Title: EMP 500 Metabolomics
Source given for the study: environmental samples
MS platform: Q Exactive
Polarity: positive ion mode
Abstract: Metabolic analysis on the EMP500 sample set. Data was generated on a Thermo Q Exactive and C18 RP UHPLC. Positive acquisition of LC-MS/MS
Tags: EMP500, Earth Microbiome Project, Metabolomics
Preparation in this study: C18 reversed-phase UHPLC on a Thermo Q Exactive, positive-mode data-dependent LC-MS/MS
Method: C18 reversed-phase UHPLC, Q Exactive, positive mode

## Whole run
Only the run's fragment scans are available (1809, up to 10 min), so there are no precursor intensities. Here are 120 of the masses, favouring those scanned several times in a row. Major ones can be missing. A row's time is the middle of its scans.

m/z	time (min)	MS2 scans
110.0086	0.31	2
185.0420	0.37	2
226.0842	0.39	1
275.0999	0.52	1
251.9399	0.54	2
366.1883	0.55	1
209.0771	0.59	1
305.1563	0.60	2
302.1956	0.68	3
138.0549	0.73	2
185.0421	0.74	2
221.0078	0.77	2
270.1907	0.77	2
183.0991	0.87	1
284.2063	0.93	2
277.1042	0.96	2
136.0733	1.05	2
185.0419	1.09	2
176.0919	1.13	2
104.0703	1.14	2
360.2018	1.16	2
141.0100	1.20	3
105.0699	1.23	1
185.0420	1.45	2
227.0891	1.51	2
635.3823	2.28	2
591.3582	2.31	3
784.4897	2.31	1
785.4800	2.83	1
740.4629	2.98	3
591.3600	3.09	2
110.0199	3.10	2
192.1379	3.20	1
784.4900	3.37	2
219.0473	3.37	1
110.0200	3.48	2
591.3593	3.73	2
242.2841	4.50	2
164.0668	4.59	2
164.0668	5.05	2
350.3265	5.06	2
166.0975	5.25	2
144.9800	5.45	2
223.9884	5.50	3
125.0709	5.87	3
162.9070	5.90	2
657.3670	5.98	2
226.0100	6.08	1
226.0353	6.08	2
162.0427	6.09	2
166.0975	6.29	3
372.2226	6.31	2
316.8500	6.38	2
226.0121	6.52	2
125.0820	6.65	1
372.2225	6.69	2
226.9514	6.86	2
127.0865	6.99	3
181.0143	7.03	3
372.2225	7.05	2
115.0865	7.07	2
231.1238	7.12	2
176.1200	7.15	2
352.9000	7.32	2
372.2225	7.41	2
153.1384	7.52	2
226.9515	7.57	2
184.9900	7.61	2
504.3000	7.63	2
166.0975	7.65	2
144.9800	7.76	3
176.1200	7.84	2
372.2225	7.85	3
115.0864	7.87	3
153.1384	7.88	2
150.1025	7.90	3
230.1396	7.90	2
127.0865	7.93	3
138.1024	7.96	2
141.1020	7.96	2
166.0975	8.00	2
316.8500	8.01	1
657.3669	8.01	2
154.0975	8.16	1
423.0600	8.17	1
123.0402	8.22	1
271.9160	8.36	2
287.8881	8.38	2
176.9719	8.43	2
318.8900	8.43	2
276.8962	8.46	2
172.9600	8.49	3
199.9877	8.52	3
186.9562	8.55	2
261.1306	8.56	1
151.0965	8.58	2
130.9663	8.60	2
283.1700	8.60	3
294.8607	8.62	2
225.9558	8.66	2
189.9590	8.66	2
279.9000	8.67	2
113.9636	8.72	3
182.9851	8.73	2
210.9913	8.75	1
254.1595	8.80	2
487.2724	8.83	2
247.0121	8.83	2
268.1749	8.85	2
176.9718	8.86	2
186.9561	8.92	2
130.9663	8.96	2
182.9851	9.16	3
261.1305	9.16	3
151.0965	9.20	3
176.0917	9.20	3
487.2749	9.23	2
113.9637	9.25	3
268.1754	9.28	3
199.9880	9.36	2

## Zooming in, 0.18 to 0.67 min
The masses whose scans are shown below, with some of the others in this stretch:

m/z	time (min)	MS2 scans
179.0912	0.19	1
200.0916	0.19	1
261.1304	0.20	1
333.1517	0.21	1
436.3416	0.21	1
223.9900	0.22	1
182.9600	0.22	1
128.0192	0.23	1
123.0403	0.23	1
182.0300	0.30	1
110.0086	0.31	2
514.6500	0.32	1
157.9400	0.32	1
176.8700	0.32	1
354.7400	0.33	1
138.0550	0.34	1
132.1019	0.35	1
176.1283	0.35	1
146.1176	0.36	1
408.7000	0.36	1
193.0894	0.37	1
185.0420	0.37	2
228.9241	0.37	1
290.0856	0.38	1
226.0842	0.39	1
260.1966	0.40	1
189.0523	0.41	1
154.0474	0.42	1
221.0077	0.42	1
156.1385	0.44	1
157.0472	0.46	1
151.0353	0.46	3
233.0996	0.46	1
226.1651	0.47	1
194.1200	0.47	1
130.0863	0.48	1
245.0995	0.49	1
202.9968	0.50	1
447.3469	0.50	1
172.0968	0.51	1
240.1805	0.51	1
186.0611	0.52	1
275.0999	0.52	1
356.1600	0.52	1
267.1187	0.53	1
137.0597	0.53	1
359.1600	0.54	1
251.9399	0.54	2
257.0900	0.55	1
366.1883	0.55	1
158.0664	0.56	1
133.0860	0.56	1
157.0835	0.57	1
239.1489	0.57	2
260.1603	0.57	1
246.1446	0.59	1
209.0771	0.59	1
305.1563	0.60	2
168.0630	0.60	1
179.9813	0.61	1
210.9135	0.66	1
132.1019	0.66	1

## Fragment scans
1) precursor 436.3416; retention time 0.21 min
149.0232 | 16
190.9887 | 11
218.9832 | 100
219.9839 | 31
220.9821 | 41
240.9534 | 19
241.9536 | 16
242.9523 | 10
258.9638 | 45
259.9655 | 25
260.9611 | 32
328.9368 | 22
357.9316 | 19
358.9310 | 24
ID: The ion is C26H46NO4+. A better scan would help confirm this. Some main peaks are unassigned, so the spectrum may be mixed.

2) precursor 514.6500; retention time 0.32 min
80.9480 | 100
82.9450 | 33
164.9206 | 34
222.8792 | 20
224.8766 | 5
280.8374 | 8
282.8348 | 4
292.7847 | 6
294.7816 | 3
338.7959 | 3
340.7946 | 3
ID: Likely inorganic or metal-containing ion.

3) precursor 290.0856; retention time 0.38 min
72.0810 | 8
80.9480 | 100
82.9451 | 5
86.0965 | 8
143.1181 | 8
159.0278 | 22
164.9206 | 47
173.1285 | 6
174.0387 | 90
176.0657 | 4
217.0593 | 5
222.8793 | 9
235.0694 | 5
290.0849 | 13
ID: Assigned product ions: 174.0387 C5H5N5NaO+, 159.0278 C5H4N4NaO+, 72.0810 C4H10N+. C10H13N5NaO4+; most likely C10H13N5O4 as [M+Na]+. No structure assigned. Some main peaks are unassigned, so the spectrum may be mixed.

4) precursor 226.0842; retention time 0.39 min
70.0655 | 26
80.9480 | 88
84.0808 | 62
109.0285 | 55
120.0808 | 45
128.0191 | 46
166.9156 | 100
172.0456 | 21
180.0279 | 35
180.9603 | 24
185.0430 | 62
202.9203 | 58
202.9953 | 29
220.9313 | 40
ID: Low-mass fragments fit 120.0808 C8H10N+, 109.0285 C6H5O2+, 84.0808 C5H10N+, 70.0655 C4H8N+. Often a marker: 120.0808 (phenylalanine immonium), 84.0808 (lysine or pipecolate immonium), 70.0655 (proline immonium); isomers are possible.

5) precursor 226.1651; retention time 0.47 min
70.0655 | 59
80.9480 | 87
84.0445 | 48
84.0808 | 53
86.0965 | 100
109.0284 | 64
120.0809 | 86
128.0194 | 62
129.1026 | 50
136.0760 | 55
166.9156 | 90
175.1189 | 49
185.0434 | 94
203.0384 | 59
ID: The ion is C9H24NO5+. A better scan would help confirm this. Some main peaks are unassigned, so the spectrum may be mixed.

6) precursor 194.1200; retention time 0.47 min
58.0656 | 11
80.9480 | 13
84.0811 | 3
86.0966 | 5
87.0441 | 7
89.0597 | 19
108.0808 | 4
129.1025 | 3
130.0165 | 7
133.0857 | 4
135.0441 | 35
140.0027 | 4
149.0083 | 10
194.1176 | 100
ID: C11H16NO2+; most likely C11H15NO2 as [M+H]+. No structure assigned.

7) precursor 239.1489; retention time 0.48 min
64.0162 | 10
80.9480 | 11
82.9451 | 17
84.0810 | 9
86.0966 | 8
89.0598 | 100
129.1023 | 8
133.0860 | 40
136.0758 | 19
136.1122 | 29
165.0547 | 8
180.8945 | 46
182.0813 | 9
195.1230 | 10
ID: Peaks explained: 195.1230 C8H19O5+, 89.0598 C4H9O2+. Tentatively pentaethylene glycol, OCCOCCOCCOCCOCCO or a related isomer (C10H22O6, [M+H]+).
Structure candidates for C10H22O6 [M+H]+, most likely first:
  pentaethylene glycol, OCCOCCOCCOCCOCCO 43%
  other 57%

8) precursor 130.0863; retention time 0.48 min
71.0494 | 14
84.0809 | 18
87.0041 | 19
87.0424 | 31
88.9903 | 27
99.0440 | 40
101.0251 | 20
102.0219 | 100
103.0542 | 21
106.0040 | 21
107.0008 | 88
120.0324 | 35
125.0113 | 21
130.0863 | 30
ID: Precursor loses CH5N to 99.0440, CH2O2 to 84.0809. Assigned product ions: 99.0440 C5H7O2+, 84.0809 C5H10N+, 71.0494 C4H7O+. C6H12NO2+; most likely C6H11NO2 as [M+H]+. No structure assigned. Some main peaks are unassigned, so the spectrum may be mixed.

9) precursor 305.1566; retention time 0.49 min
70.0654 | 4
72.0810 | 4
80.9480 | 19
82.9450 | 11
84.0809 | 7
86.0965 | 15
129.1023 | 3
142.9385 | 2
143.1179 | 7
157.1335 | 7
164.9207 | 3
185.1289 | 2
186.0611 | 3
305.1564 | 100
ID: Low-mass fragments fit 157.1335 C8H17N2O+, 143.1179 C7H15N2O+, 86.0965 C5H12N+, 84.0809 C5H10N+, 70.0654 C4H8N+. Often a marker: 86.0965 (leucine or isoleucine immonium), 84.0809 (lysine or pipecolate immonium), 70.0654 (proline immonium); isomers are possible.

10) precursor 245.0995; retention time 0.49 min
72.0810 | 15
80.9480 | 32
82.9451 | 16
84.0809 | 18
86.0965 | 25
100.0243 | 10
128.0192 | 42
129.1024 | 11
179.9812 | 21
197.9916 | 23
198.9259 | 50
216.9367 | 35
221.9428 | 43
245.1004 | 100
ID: Low-mass fragments fit 129.1024 C6H13N2O+, 86.0965 C5H12N+, 84.0809 C5H10N+, 72.0810 C4H10N+. Often a marker: 86.0965 (leucine or isoleucine immonium), 84.0809 (lysine or pipecolate immonium); isomers are possible.

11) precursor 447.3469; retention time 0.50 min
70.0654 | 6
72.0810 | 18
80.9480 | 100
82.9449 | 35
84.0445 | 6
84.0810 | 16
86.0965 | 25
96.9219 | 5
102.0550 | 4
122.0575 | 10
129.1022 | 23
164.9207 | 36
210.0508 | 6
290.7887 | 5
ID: Low-mass fragments fit 129.1022 C6H13N2O+, 86.0965 C5H12N+, 84.0810 C5H10N+, 84.0445 C4H6NO+, 72.0810 C4H10N+. Often a marker: 86.0965 (leucine or isoleucine immonium), 84.0810 (lysine or pipecolate immonium); isomers are possible.

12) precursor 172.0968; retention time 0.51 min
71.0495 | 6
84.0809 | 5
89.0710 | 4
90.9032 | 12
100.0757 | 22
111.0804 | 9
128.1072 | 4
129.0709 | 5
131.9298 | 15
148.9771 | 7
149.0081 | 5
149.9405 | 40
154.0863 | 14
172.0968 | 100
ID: Precursor loses H2O to 154.0863. The ion is C8H14NO3+. A better scan would help confirm this.

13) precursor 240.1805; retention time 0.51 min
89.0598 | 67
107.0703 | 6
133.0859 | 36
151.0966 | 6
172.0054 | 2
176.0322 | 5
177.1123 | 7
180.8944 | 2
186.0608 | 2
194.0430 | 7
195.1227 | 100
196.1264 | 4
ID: Precursor loses C2H7N to 195.1227. Fragment formulas: 195.1227 C8H19O5+, 89.0598 C4H9O2+. Likely 3,6,9,12-Tetraoxatetradecan-1-ol, CCOCCOCCOCCOCCO (C10H22O5, [M+NH4]+).
Structure candidates for C10H22O5 [M+NH4]+, most likely first:
  3,6,9,12-Tetraoxatetradecan-1-ol, CCOCCOCCOCCOCCO 73%
  other 27%

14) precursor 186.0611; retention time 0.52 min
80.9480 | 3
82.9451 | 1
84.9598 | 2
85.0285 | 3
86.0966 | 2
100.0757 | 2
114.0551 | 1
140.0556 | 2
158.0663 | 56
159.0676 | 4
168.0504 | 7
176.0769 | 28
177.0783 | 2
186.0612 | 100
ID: Precursor loses H2O to 168.0504, CO to 158.0663.

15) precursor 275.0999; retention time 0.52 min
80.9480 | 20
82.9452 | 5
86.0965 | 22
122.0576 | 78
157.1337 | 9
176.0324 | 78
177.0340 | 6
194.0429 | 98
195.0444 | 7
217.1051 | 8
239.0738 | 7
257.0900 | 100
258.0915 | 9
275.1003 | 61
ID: Precursor loses H2O to 257.0900. Tentatively Ser-phe, NC(CO)C(=O)NC(Cc1ccccc1)C(=O)O or a related isomer (C12H16N2O4, [M+Na]+). This ion alone may not settle the call.

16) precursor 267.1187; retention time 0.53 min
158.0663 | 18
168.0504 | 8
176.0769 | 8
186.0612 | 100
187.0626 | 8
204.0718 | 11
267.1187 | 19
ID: Elutes with scan 13, and the two masses fit one molecule, C10H22O5, as [M+NH4]+ there and [M+2Na-H]+ here. Without that clue: Tentative composition C9H19N2O7+. This ion alone may not settle the call.

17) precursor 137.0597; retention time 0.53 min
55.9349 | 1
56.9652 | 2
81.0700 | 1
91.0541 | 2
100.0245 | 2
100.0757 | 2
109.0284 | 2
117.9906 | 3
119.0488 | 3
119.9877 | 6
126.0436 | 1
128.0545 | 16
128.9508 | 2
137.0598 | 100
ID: Precursor loses H2O to 119.0488, CH2O2 to 91.0541. Fragments: 119.0488 C8H7O+, 109.0284 C6H5O2+, 91.0541 C7H7+, 81.0700 C6H9+. C8H9O2+; most likely C8H8O2 as [M+H]+. No structure assigned.

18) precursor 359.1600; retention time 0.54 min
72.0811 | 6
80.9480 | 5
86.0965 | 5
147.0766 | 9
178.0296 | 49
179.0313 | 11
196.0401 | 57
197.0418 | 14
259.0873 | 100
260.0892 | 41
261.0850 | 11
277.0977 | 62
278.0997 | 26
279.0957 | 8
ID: Low-mass fragments fit 147.0766 C5H11N2O3+, 86.0965 C5H12N+, 72.0811 C4H10N+.

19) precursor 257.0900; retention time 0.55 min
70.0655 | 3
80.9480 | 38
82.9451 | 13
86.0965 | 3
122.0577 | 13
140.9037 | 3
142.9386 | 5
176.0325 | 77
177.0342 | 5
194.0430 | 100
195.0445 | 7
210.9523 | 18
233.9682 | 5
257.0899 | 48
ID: Tentative composition C9H18KN2O4+. This ion alone may not settle the call. Some main peaks are unassigned, so the spectrum may be mixed.

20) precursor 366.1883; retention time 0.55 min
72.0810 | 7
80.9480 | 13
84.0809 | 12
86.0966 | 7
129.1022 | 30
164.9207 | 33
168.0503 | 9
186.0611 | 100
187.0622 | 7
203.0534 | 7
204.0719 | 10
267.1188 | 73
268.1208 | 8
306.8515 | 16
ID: Low-mass fragments fit 129.1022 C6H13N2O+, 86.0966 C5H12N+, 84.0809 C5H10N+, 72.0810 C4H10N+.

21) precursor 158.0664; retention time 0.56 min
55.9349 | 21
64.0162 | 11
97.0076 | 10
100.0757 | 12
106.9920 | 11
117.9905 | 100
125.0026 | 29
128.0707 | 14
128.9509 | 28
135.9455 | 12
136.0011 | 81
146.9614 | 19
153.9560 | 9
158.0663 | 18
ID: No annotation.

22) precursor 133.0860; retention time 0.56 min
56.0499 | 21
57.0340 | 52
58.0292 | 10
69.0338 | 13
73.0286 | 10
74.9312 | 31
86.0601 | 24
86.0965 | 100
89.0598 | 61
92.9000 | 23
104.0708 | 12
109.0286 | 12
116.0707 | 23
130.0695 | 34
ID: Low-mass fragments fit 104.0708 C4H10NO2+, 89.0598 C4H9O2+, 86.0601 C4H8NO+, 57.0340 C3H5O+, 56.0499 C3H6N+. Often a marker: 89.0598 (polyethylene glycol unit); isomers are possible.

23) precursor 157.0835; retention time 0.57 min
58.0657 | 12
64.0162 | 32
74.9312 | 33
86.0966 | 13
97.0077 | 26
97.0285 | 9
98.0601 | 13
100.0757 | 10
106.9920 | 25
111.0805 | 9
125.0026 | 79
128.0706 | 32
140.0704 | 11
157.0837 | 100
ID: Low-mass fragments fit 128.0706 C6H10NO2+, 100.0757 C5H10NO+, 98.0601 C5H8NO+, 97.0285 C5H5O2+.

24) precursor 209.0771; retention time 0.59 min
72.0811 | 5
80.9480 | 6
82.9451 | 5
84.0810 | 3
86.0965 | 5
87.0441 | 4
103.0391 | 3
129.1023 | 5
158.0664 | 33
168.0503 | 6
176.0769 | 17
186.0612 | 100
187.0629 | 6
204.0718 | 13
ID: Unknown.

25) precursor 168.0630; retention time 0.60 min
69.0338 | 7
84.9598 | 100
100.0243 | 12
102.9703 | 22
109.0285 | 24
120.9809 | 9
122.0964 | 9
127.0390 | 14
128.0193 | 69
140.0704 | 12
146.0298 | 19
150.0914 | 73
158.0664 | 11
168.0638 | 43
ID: The ion is C6H11NNaO3+. This ion alone may not settle the call. Some main peaks are unassigned, so the spectrum may be mixed.

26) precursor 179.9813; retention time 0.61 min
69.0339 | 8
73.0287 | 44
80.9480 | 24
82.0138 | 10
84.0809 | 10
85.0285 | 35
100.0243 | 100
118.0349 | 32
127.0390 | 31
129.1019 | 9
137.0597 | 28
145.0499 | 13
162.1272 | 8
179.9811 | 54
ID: Precursor loses SO3 to 100.0243.

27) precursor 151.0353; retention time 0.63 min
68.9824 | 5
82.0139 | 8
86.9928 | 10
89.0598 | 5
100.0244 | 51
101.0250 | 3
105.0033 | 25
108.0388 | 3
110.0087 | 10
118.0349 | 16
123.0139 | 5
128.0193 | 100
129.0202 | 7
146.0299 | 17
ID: Reads as magnesium adduct ion (MgC5H7N2O2+).

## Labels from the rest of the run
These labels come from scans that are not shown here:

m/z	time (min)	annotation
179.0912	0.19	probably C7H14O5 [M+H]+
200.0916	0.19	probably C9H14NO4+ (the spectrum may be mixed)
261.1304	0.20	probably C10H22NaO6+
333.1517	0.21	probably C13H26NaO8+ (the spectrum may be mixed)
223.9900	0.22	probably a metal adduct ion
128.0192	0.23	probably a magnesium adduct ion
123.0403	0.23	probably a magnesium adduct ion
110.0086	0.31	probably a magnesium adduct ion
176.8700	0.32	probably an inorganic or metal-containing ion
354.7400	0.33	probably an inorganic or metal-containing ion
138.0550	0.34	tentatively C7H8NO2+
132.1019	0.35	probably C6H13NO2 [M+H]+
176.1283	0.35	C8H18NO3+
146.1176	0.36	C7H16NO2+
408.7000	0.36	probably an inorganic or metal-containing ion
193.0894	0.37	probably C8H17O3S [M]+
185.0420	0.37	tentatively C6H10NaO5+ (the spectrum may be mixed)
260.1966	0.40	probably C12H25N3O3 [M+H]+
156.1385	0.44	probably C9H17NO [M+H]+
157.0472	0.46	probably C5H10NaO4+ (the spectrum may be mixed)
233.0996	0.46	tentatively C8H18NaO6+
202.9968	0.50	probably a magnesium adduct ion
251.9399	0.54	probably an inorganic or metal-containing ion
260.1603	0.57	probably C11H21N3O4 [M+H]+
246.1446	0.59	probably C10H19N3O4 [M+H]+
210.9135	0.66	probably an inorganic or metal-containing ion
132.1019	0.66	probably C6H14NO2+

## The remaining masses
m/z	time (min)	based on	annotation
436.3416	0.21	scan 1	probably C26H46NO4+ (the spectrum may be mixed)
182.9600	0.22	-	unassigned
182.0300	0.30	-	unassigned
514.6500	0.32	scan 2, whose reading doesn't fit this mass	unassigned
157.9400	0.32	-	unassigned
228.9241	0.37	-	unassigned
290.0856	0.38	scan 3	probably C10H13N5O4 [M+Na]+ (the spectrum may be mixed)
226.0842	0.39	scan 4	unassigned
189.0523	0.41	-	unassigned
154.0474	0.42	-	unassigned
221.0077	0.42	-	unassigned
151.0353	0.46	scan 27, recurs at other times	probably a magnesium adduct ion (perhaps background, or a peak's tail)
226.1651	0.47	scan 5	probably C9H24NO5+ (the spectrum may be mixed)
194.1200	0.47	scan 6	probably C11H15NO2 [M+H]+
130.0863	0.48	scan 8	probably C6H11NO2 [M+H]+ (the spectrum may be mixed)
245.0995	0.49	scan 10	unassigned
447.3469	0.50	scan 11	unassigned
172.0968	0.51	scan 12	probably C8H14NO3+
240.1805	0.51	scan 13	likely 3,6,9,12-Tetraoxatetradecan-1-ol, C10H22O5 [M+NH4]+, usually a lab contaminant
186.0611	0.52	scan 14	unassigned
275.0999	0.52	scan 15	tentatively Ser-phe or an isomer, C12H16N2O4 [M+Na]+
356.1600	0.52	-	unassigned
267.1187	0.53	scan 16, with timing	tentatively C9H19N2O7+, though it may just be [M+2Na-H]+ of the molecule that gives 240.1805 (likely 3,6,9,12-Tetraoxatetradecan-1-ol), usually a lab contaminant
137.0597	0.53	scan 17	probably C8H8O2 [M+H]+
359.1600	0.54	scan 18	unassigned
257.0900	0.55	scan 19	tentatively C9H18KN2O4+ (the spectrum may be mixed)
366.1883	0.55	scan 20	unassigned
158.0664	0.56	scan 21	unassigned
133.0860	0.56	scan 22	unassigned
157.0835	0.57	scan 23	unassigned
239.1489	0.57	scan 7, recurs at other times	tentatively pentaethylene glycol or an isomer, C10H22O6 [M+H]+, usually a lab contaminant (perhaps background, or a peak's tail)
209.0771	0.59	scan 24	unassigned
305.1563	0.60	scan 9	unassigned
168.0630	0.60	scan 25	probably C6H11NNaO3+ (the spectrum may be mixed)
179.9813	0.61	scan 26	unassigned